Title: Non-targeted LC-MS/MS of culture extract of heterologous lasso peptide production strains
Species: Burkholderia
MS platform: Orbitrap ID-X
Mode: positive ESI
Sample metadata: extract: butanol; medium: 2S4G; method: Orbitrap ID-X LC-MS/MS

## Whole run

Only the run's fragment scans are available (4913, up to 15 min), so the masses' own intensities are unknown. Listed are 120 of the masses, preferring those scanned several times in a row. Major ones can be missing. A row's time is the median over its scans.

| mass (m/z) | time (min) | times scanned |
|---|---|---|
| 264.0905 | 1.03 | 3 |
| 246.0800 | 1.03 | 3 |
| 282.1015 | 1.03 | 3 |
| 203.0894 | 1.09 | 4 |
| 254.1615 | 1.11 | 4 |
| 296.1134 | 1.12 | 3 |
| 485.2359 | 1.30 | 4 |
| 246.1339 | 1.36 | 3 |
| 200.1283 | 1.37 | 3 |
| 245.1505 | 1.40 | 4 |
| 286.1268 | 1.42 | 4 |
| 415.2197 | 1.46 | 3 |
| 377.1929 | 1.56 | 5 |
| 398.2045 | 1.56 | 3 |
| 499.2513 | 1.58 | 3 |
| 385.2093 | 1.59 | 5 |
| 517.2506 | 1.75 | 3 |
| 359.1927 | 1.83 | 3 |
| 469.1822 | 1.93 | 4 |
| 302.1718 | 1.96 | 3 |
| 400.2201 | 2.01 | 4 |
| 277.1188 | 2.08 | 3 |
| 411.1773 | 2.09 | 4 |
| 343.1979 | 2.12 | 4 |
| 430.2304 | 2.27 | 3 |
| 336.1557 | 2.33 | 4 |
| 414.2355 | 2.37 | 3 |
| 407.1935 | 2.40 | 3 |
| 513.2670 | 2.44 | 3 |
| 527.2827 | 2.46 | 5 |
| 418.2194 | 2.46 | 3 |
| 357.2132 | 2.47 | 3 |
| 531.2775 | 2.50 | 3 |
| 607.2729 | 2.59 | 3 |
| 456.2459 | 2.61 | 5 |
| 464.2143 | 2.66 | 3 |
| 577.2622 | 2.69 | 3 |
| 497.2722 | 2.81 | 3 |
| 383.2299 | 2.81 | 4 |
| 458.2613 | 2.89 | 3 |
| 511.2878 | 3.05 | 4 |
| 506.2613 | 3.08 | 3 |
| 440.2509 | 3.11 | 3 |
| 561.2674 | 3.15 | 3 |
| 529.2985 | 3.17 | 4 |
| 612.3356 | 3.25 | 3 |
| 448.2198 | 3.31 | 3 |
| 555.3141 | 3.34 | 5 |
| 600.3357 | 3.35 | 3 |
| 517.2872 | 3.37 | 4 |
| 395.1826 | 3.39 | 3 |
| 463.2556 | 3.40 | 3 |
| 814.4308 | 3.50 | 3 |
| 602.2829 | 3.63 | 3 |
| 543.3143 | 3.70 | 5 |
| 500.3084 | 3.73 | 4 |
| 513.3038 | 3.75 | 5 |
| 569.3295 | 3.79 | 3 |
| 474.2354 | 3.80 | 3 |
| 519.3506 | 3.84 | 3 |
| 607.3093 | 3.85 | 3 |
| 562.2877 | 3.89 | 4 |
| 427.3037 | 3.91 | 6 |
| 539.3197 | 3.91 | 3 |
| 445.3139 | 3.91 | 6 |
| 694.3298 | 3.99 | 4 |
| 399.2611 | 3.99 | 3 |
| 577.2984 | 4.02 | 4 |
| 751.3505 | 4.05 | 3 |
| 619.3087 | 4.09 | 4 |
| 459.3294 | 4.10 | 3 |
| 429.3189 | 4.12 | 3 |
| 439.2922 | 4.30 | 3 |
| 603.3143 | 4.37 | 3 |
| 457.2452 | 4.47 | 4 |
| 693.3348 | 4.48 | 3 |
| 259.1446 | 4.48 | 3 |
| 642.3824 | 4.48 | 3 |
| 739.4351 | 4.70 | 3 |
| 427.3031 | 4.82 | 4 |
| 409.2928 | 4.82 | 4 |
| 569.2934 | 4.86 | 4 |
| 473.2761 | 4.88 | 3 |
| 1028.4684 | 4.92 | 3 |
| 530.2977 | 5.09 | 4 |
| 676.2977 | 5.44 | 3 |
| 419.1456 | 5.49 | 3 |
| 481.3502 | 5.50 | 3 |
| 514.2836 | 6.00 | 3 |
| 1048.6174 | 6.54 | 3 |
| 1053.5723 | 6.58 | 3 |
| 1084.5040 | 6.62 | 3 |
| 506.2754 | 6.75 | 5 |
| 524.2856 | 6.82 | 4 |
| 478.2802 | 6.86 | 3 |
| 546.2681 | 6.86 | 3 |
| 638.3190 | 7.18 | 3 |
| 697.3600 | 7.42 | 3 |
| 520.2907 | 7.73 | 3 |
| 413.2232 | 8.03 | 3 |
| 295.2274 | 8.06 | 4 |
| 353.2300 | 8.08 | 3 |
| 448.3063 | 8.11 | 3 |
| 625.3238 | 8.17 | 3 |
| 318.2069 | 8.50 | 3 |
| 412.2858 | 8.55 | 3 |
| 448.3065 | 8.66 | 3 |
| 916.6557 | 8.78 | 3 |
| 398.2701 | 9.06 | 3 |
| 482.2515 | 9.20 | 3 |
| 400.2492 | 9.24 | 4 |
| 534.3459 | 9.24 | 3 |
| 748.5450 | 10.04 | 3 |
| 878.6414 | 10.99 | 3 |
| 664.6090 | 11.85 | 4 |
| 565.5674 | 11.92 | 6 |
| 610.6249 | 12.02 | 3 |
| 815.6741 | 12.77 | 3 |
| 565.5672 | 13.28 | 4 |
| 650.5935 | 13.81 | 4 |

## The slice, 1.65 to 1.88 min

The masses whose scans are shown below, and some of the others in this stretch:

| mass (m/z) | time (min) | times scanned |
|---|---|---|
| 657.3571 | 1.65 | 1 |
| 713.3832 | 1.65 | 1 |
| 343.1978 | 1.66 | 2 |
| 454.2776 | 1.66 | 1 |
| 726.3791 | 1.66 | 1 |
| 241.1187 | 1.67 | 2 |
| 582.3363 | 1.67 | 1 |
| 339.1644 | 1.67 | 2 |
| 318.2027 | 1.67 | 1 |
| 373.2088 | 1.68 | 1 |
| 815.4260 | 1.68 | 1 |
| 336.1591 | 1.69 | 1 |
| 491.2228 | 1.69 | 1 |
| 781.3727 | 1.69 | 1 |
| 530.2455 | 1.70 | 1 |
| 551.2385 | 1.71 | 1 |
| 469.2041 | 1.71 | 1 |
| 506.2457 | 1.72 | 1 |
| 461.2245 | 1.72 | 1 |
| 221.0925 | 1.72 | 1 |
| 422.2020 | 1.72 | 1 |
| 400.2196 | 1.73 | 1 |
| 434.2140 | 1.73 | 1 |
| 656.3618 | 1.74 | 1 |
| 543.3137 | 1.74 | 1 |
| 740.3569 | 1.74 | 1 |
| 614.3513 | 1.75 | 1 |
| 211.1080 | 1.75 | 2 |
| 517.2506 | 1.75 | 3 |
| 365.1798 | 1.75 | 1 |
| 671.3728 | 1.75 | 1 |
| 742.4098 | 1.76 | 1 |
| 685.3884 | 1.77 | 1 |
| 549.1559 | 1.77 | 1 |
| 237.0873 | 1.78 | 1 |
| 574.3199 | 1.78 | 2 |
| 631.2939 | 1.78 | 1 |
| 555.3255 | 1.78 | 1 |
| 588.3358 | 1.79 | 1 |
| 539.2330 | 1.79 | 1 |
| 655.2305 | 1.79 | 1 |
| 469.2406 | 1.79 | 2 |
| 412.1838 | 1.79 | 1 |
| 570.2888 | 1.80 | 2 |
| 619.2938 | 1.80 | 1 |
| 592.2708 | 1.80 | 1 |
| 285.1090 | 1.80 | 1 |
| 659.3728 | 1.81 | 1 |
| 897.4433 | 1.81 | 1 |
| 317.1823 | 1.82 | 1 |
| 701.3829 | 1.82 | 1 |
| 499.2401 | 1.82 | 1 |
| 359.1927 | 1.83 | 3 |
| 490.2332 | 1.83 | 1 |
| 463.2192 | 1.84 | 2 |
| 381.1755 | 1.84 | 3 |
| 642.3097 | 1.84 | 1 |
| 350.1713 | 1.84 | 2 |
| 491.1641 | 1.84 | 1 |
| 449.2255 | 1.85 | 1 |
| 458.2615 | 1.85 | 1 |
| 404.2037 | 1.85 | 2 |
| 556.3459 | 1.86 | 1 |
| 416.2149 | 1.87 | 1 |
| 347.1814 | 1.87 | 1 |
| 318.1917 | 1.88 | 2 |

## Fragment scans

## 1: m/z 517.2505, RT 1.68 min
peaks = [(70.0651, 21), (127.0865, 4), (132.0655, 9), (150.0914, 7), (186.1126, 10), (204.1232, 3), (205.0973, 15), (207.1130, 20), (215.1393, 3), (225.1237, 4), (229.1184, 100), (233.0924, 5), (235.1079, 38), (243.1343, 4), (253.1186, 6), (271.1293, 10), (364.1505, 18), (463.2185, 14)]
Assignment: Losses from the precursor: 3 H2O to 463.2185. Fragments with one fitting formula: 150.0914 C9H12NO+, 132.0655 C5H10NO3+, 70.0651 C4H8N+. Formula candidates: C22H37N4O10+, score 0.24. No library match.

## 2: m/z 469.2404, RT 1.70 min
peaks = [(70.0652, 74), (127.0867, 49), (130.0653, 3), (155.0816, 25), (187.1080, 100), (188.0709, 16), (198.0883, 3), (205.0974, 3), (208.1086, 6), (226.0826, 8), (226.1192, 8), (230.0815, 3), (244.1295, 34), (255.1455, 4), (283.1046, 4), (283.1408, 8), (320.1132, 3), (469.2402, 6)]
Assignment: Tentatively CC(NC(=O)C1CCCN1C(=O)CNC(=O)C(C)NC(=O)C1CCCN1C(=O)CN)C(=O)O or a related isomer (C20H32N6O7, [M+H]+).
Annotated peaks:
- 70.0652 C4H8N+
- 127.0867 C6H11N2O+
- 155.0816 C7H11N2O2+
- 187.1080 C8H15N2O3+
- 188.0709 C11H10NO2+
- 208.1086 C10H14N3O2+
- 226.0826 C9H12N3O4+
- 226.1192 C10H16N3O3+
- 244.1295 C10H18N3O4+
- 283.1046 C11H15N4O5+
- 283.1408 C12H19N4O4+
- 469.2402 C20H33N6O7+ (precursor)

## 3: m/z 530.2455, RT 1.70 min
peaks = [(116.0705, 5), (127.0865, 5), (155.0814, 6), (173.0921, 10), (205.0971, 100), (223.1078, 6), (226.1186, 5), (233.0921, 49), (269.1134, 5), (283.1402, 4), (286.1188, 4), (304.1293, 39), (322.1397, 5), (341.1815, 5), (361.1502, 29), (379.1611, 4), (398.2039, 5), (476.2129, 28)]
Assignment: Losses from the precursor: 3 H2O to 476.2129. Fragments with one fitting formula: 173.0921 C7H13N2O3+, 155.0814 C7H11N2O2+, 127.0865 C6H11N2O+, 116.0705 C5H10NO2+. No confident formula. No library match.

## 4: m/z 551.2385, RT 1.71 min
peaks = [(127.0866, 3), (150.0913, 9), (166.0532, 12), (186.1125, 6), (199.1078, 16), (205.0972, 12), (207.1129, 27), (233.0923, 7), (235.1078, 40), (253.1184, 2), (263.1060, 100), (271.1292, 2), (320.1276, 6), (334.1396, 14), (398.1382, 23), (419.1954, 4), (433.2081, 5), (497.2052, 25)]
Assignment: Losses from the precursor: 3 H2O to 497.2052. Fragments with one fitting formula: 150.0913 C9H12NO+. No confident formula. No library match.

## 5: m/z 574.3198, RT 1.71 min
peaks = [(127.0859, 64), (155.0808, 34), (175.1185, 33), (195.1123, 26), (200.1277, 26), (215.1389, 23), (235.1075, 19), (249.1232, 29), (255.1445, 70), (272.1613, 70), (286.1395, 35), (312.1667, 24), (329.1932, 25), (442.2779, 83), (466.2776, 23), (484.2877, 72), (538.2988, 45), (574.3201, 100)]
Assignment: Losses from the precursor: 2 H2O to 538.2988, C5H8O4 to 442.2779. No confident formula. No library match.

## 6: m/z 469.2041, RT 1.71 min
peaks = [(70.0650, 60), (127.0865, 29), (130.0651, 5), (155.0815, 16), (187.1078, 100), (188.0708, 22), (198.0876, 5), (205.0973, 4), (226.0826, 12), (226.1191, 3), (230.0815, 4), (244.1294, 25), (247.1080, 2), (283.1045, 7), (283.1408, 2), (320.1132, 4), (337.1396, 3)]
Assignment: Best ion formula, uncertain: C19H29N6O8+.
Annotated peaks:
- 70.0650 C4H8N+
- 127.0865 C6H11N2O+
- 130.0651 C9H8N+
- 155.0815 C7H11N2O2+
- 187.1078 C8H15N2O3+
- 188.0708 C11H10NO2+
- 198.0876 C8H12N3O3+
- 226.0826 C9H12N3O4+
- 230.0815 C13H12NO3+
- 244.1294 C10H18N3O4+
- 283.1045 C11H15N4O5+

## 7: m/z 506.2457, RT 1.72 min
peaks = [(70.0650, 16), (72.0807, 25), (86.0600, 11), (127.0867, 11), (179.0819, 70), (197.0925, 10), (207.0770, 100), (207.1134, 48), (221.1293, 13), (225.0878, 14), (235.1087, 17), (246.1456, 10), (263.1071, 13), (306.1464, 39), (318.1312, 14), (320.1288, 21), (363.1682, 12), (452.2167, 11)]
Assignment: Fragments with one fitting formula: 127.0867 C6H11N2O+, 86.0600 C4H8NO+, 72.0807 C4H10N+, 70.0650 C4H8N+. No confident formula. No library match.

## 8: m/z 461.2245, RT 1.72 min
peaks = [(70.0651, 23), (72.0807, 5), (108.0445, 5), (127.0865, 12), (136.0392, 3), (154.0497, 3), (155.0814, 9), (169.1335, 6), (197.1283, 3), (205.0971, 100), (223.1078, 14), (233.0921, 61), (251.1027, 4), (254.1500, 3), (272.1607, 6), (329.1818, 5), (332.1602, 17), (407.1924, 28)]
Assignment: Losses from the precursor: 3 H2O to 407.1924. Fragments with one fitting formula: 169.1335 C9H17N2O+, 155.0814 C7H11N2O2+, 127.0865 C6H11N2O+, 108.0445 C6H6NO+, 70.0651 C4H8N+. No confident formula. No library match.

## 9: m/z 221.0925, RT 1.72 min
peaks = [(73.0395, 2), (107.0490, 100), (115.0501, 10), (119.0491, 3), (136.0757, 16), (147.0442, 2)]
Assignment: [M+H]+ of C11H12N2O3; probably O=C1CNC(=O)C(Cc2ccc(O)cc2)N1 or a near isomer.
Annotated peaks:
- 107.0490 C7H7O+
- 115.0501 C4H7N2O2+
- 136.0757 C8H10NO+ (loss of C3H3NO2)

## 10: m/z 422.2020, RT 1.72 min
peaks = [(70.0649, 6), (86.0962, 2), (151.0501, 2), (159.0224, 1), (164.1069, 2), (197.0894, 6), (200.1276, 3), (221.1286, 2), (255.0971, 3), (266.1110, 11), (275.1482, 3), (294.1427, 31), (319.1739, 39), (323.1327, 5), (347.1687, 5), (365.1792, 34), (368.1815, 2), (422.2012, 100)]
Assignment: Ion C17H29N5NaO6+, likely [M+Na]+ of C17H29N5O6; structure open.
Annotated peaks:
- 70.0649 C4H8N+
- 86.0962 C5H12N+
- 151.0501 C7H7N2O2+
- 164.1069 C10H14NO+
- 197.0894 C7H14N2NaO3+
- 200.1276 C10H18NO3+
- 255.0971 C11H15N2O5+
- 266.1110 C10H17N3NaO4+
- 294.1427 C12H21N3NaO4+
- 319.1739 C14H24N4NaO3+
- 323.1327 C12H20N4NaO5+ (loss of C5H9NO)
- 347.1687 C15H24N4NaO4+ (loss of C2H5NO2)
- 365.1792 C15H26N4NaO5+ (loss of C2H3NO)
- 368.1815 C17H26N3O6+ (loss of H3N2Na)
- 422.2012 C17H29N5NaO6+ (precursor)
Chance of each structure for C17H29N5O6 [M+Na]+:
- CC(NC(=O)C1CCCN1C(=O)CNC(=O)C(N)C(C)C)C(=O)NCC(=O)O (in silico) 0.21
- other 0.79

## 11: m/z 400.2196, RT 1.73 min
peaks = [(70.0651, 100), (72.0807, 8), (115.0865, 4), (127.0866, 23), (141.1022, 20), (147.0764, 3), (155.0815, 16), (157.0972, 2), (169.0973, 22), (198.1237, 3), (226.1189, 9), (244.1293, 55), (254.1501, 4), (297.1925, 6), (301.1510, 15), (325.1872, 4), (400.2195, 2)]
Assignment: Elutes with scan 10, and together they fit one molecule, C17H29N5O6, as [M+Na]+ there and [M+H]+ here. The ion is then C17H30N5O6+.
Annotated peaks:
- 70.0651 C4H8N+
- 72.0807 C4H10N+
- 115.0865 C5H11N2O+
- 127.0866 C6H11N2O+
- 141.1022 C7H13N2O+
- 155.0815 C7H11N2O2+
- 169.0973 C8H13N2O2+
- 226.1189 C10H16N3O3+
- 244.1293 C10H18N3O4+
- 254.1501 C12H20N3O3+
- 297.1925 C14H25N4O3+
- 301.1510 C12H21N4O5+ (loss of C5H9NO)
- 325.1872 C15H25N4O4+ (loss of C2H5NO2)
- 400.2195 C17H30N5O6+ (precursor)
Chance of each structure for C17H29N5O6 [M+H]+:
- CC(NC(=O)C1CCCN1C(=O)CNC(=O)C(N)C(C)C)C(=O)NCC(=O)O (in silico) 0.20
- other 0.80

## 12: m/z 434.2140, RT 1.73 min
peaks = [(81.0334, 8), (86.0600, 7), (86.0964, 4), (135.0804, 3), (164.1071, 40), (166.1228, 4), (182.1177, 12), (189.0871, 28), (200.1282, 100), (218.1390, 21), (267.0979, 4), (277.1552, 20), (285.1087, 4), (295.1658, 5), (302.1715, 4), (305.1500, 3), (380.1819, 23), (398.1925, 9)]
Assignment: Ion C18H32N3O9+, likely [M+H]+ of C18H31N3O9; structure open.
Annotated peaks:
- 81.0334 C5H5O+
- 86.0600 C4H8NO+
- 86.0964 C5H12N+
- 164.1071 C10H14NO+
- 166.1228 C10H16NO+
- 182.1177 C10H16NO2+
- 189.0871 C7H13N2O4+
- 200.1282 C10H18NO3+
- 218.1390 C10H20NO4+
- 277.1552 C15H21N2O3+
- 285.1087 C12H17N2O6+
- 295.1658 C15H23N2O4+
- 302.1715 C13H24N3O5+
- 380.1819 C18H26N3O6+ (loss of 3 H2O)
- 398.1925 C18H28N3O7+ (loss of 2 H2O)

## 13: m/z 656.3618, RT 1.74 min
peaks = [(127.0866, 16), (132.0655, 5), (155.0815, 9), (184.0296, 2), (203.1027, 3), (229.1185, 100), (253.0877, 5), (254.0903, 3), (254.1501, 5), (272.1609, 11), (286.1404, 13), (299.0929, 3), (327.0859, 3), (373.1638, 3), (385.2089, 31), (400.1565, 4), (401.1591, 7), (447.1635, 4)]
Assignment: Fragments with one fitting formula: 155.0815 C7H11N2O2+, 132.0655 C5H10NO3+, 127.0866 C6H11N2O+. No confident formula. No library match.

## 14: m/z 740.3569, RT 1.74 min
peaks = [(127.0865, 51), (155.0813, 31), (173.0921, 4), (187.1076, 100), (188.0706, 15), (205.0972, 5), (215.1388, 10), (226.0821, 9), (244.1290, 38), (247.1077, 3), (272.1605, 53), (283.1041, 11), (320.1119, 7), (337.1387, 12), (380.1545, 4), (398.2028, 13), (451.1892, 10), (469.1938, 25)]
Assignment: Fragments with one fitting formula: 155.0813 C7H11N2O2+, 127.0865 C6H11N2O+. Formula candidates: C30H54N5O16+, score 0.19. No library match.

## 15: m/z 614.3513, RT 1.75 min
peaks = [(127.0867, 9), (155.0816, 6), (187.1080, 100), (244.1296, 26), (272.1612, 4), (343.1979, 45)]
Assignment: Fragments with one fitting formula: 155.0816 C7H11N2O2+, 127.0867 C6H11N2O+. No confident formula. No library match.

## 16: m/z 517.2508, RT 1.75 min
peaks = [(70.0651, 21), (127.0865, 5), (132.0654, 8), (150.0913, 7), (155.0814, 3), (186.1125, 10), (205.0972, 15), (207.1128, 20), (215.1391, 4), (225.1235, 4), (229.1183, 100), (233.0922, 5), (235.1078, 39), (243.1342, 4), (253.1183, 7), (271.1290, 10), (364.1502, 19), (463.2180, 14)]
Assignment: Losses from the precursor: 3 H2O to 463.2180. Fragments with one fitting formula: 150.0913 C9H12NO+, 132.0654 C5H10NO3+, 70.0651 C4H8N+. Formula candidates: C22H37N4O10+, score 0.25. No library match.

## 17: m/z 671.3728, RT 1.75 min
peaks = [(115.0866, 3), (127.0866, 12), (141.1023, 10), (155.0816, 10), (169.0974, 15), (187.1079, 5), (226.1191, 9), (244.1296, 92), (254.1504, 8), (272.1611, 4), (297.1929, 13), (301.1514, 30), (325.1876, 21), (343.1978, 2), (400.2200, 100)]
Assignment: Fragments with one fitting formula: 169.0974 C8H13N2O2+, 155.0816 C7H11N2O2+, 141.1023 C7H13N2O+, 127.0866 C6H11N2O+. No confident formula. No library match.

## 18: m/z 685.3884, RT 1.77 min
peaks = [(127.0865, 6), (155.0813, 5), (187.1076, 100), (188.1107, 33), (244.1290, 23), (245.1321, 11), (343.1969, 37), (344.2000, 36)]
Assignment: Best ion formula, uncertain: C30H53N8O10+.
Annotated peaks:
- 127.0865 C6H11N2O+
- 155.0813 C7H11N2O2+
- 187.1076 C8H15N2O3+
- 244.1290 C10H18N3O4+
Chance of each structure for C15H26N4O5 [2M+H]+:
- CC(NC(=O)C1CCCN1C(=O)CNC(=O)C(N)C(C)C)C(=O)O (in silico) 0.22
- other 0.78

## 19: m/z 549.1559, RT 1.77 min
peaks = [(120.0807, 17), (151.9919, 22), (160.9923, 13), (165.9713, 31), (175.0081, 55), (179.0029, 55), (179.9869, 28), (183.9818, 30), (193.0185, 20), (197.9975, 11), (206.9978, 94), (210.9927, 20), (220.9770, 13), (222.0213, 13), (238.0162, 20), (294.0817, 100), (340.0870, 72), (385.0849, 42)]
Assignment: Fragments with one fitting formula: 120.0807 C8H10N+. No confident formula. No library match.

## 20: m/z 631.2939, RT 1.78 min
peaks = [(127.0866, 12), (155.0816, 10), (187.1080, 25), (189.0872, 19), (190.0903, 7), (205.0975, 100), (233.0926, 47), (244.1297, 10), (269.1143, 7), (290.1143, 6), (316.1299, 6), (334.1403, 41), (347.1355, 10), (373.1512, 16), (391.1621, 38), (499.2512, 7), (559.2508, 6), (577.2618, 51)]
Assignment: Losses from the precursor: 3 H2O to 577.2618. Fragments with one fitting formula: 155.0816 C7H11N2O2+, 127.0866 C6H11N2O+. Formula candidates: C26H43N6O12+, score 0.09. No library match.

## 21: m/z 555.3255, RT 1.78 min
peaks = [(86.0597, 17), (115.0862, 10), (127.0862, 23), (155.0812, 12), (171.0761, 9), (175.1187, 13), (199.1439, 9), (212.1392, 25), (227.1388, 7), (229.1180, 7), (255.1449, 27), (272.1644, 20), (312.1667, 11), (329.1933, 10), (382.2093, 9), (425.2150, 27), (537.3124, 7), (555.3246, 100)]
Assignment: Ion C24H43N8O7+, likely [M+H]+ of C24H42N8O7; structure open. Class: Polypeptides.
Annotated peaks:
- 86.0597 C4H8NO+
- 115.0862 C5H11N2O+
- 127.0862 C6H11N2O+
- 155.0812 C7H11N2O2+
- 171.0761 C7H11N2O3+
- 175.1187 C6H15N4O2+
- 199.1439 C10H19N2O2+
- 212.1392 C10H18N3O2+
- 227.1388 C11H19N2O3+
- 229.1180 C10H17N2O4+
- 272.1644 C17H22NO2+
- 312.1667 C13H22N5O4+
- 329.1933 C13H25N6O4+
- 382.2093 C17H28N5O5+
- 425.2150 C18H29N6O6+
- 537.3124 C24H41N8O6+ (loss of H2O)
- 555.3246 C24H43N8O7+ (precursor)

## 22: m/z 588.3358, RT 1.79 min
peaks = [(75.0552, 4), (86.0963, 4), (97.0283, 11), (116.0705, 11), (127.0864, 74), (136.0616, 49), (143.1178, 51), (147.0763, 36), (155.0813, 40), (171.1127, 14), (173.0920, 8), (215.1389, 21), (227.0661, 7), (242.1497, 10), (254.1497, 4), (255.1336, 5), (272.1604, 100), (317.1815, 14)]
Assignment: Fragments with one fitting formula: 173.0920 C7H13N2O3+, 171.1127 C8H15N2O2+, 155.0813 C7H11N2O2+, 147.0763 C5H11N2O3+, 143.1178 C7H15N2O+, 136.0616 C5H6N5+, 127.0864 C6H11N2O+, 116.0705 C5H10NO2+, 97.0283 C5H5O2+. No confident formula. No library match.

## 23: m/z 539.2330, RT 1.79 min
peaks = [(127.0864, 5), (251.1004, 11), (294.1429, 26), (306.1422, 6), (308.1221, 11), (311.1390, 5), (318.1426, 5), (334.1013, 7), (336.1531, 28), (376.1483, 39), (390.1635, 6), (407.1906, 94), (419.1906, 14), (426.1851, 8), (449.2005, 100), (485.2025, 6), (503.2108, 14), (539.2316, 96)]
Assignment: Losses from the precursor: 2 H2O to 503.2108, C5H8O4 to 407.1906, C8H13NO5 to 336.1531. No confident formula. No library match.

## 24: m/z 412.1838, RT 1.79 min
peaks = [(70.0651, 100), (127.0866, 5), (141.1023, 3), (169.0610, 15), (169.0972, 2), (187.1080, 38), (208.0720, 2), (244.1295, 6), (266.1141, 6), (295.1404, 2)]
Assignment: Ion C17H26N5O7+, likely [M+H]+ of C17H25N5O7; structure open. Class: Polypeptides.
Annotated peaks:
- 70.0651 C4H8N+
- 127.0866 C6H11N2O+
- 169.0610 C7H9N2O3+
- 187.1080 C8H15N2O3+
- 244.1295 C10H18N3O4+
- 266.1141 C12H16N3O4+
Chance of each structure for C17H25N5O7 [M+H]+:
- CC(NC(=O)C1CCCN1C(=O)CNC(=O)C1CCC(=O)N1)C(=O)NCC(=O)O (in silico) 0.22
- other 0.78

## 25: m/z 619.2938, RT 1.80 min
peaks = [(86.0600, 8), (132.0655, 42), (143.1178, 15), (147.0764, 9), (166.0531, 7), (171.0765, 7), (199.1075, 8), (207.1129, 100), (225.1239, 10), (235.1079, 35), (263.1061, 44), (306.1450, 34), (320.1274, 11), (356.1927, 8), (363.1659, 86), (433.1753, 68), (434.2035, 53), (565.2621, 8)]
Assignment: Fragments with one fitting formula: 171.0765 C7H11N2O3+, 147.0764 C5H11N2O3+, 143.1178 C7H15N2O+, 132.0655 C5H10NO3+, 86.0600 C4H8NO+. No confident formula. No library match.

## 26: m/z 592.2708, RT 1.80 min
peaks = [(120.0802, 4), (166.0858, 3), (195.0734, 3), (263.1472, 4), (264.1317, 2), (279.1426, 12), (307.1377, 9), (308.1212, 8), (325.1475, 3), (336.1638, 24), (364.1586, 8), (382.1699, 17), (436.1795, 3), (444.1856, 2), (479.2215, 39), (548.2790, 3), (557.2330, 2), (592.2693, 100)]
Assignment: Ion C24H39N7NaO9+, likely [M+Na]+ of C24H39N7O9; structure open. Another ion of the same compound would help confirm this.
Annotated peaks:
- 120.0802 C8H10N+
- 166.0858 C9H12NO2+
- 264.1317 C11H19N3NaO3+
- 279.1426 C11H20N4NaO3+
- 382.1699 C14H25N5NaO6+
- 479.2215 C19H32N6NaO7+
- 548.2790 C23H39N7NaO7+ (loss of CO2)
- 592.2693 C24H39N7NaO9+ (precursor)

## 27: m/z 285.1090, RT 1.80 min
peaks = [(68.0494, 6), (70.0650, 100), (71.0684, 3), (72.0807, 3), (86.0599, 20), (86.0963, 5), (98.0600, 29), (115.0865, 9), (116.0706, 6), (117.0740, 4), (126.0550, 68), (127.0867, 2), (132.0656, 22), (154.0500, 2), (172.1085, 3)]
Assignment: Best ion formula, uncertain: C12H17N2O6+. Another ion of the same compound would help confirm this.
Annotated peaks:
- 68.0494 C4H6N+
- 70.0650 C4H8N+
- 86.0599 C4H8NO+
- 86.0963 C5H12N+
- 98.0600 C5H8NO+
- 115.0865 C5H11N2O+
- 116.0706 C5H10NO2+
- 126.0550 C6H8NO2+
- 132.0656 C5H10NO3+

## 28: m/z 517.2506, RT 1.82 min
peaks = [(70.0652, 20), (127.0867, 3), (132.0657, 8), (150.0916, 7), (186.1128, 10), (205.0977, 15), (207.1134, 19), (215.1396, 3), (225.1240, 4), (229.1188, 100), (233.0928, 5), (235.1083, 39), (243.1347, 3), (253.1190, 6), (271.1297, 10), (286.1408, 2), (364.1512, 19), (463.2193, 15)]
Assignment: Losses from the precursor: 3 H2O to 463.2193. Fragments with one fitting formula: 150.0916 C9H12NO+, 132.0657 C5H10NO3+, 70.0652 C4H8N+. Formula candidates: C22H37N4O10+, score 0.10. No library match.

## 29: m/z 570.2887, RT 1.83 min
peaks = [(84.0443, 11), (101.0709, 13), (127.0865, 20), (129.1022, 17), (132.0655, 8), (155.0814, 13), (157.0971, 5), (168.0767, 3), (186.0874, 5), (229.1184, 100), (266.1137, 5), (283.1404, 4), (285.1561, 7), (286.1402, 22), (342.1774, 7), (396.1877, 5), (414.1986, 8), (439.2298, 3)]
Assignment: Comes out with scan 26, and the two masses fit one molecule, C24H39N7O9, as [M+Na]+ there and [M+H]+ here. So this ion is probably C24H40N7O9+.
Annotated peaks:
- 84.0443 C4H6NO+
- 101.0709 C4H9N2O+
- 127.0865 C6H11N2O+
- 129.1022 C6H13N2O+
- 132.0655 C5H10NO3+
- 155.0814 C7H11N2O2+
- 157.0971 C7H13N2O2+
- 186.0874 C7H12N3O3+
- 229.1184 C10H17N2O4+
- 266.1137 C12H16N3O4+
- 285.1561 C12H21N4O4+
- 396.1877 C17H26N5O6+
- 414.1986 C17H28N5O7+

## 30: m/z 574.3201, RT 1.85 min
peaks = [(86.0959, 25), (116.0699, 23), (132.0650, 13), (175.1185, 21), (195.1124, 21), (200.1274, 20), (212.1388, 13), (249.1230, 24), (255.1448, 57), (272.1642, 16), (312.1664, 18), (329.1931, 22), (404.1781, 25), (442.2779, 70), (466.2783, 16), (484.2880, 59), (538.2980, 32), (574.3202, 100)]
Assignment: Losses from the precursor: 2 H2O to 538.2980, C5H8O4 to 442.2779. Fragments with one fitting formula: 132.0650 C5H10NO3+, 86.0959 C5H12N+. No confident formula. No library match.

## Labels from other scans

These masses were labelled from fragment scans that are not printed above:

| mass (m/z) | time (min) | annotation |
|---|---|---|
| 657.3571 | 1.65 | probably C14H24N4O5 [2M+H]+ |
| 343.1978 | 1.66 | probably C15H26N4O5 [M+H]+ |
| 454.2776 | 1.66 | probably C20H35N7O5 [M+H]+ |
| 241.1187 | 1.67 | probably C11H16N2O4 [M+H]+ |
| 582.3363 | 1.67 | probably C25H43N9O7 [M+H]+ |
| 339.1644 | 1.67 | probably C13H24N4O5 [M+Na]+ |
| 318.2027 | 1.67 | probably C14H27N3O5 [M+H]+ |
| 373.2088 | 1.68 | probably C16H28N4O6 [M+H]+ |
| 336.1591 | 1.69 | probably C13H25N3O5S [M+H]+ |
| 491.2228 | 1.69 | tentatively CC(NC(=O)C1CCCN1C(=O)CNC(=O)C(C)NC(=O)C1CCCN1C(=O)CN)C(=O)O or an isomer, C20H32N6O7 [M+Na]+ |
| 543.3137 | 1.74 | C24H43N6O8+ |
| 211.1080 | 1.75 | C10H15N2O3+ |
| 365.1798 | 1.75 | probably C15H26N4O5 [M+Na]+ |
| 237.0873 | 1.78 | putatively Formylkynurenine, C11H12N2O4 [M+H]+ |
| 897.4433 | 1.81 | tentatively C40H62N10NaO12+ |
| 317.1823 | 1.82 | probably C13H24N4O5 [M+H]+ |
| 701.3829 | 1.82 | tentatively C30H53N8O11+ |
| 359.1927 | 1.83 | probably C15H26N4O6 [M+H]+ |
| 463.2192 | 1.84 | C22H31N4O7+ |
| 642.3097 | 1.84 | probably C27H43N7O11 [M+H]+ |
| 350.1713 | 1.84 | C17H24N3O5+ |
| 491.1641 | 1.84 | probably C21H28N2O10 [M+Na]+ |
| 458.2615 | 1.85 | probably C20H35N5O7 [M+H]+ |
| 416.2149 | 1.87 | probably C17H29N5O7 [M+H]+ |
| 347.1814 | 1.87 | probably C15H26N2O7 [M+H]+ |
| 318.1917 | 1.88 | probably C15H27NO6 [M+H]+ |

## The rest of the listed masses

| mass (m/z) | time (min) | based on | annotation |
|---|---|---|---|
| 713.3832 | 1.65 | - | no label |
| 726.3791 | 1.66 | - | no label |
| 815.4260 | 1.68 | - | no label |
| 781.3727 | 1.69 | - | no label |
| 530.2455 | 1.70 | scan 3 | no label |
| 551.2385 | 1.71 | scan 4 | no label |
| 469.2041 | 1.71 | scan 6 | tentatively C19H29N6O8+ |
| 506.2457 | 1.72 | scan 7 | no label |
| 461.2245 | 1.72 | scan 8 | no label |
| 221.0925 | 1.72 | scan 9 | likely O=C1CNC(=O)C(Cc2ccc(O)cc2)N1 or an isomer, C11H12N2O3 [M+H]+ |
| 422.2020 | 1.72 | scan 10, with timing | probably [M+Na]+ of the molecule that gives 400.2196 (C17H29N5O6) |
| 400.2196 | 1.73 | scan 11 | probably C17H29N5O6 [M+H]+ |
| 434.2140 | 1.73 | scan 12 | probably C18H31N3O9 [M+H]+ |
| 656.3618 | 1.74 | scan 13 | no label |
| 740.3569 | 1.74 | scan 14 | no label |
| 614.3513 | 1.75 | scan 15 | no label |
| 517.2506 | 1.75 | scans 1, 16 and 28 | no label |
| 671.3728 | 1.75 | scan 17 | no label |
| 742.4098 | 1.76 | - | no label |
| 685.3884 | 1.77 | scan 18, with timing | probably [2M+H]+ of the molecule that gives 365.1798 (C15H26N4O5) |
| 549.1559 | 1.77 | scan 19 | no label |
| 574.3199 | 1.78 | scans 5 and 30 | no label |
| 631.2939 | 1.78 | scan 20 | no label |
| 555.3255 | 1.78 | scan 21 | probably C24H42N8O7 [M+H]+ |
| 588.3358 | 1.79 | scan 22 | no label |
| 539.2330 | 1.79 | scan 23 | no label |
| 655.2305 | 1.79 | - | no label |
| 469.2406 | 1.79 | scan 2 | tentatively CC(NC(=O)C1CCCN1C(=O)CNC(=O)C(C)NC(=O)C1CCCN1C(=O)CN)C(=O)O or an isomer, C20H32N6O7 [M+H]+ |
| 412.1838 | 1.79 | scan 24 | probably C17H25N5O7 [M+H]+ |
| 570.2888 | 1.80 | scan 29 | probably C24H39N7O9 [M+H]+ |
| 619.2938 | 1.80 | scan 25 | no label |
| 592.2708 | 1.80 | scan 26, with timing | probably [M+Na]+ of the molecule that gives 570.2888 (C24H39N7O9) |
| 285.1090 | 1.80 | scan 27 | tentatively C12H17N2O6+ |
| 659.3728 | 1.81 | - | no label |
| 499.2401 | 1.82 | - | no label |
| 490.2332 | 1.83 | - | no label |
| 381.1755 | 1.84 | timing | probably [M+Na]+ of the molecule that gives 359.1927 (C15H26N4O6) |
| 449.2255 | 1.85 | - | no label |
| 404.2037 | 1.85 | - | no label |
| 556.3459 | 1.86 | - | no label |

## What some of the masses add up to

- At 1.73 min, 2 masses probably come from one molecule, C17H29N5O6: 400.2196 [M+H]+ and 422.2020 [M+Na]+.
- At 1.75 min, 2 masses probably come from one molecule, C15H26N4O5: 365.1798 [M+Na]+ and 685.3884 [2M+H]+.
- At 1.80 min, 2 masses probably come from one molecule, C24H39N7O9: 570.2888 [M+H]+ and 592.2708 [M+Na]+.
- At 1.83 min, 2 masses probably come from one molecule, C15H26N4O6: 359.1927 [M+H]+ and 381.1755 [M+Na]+.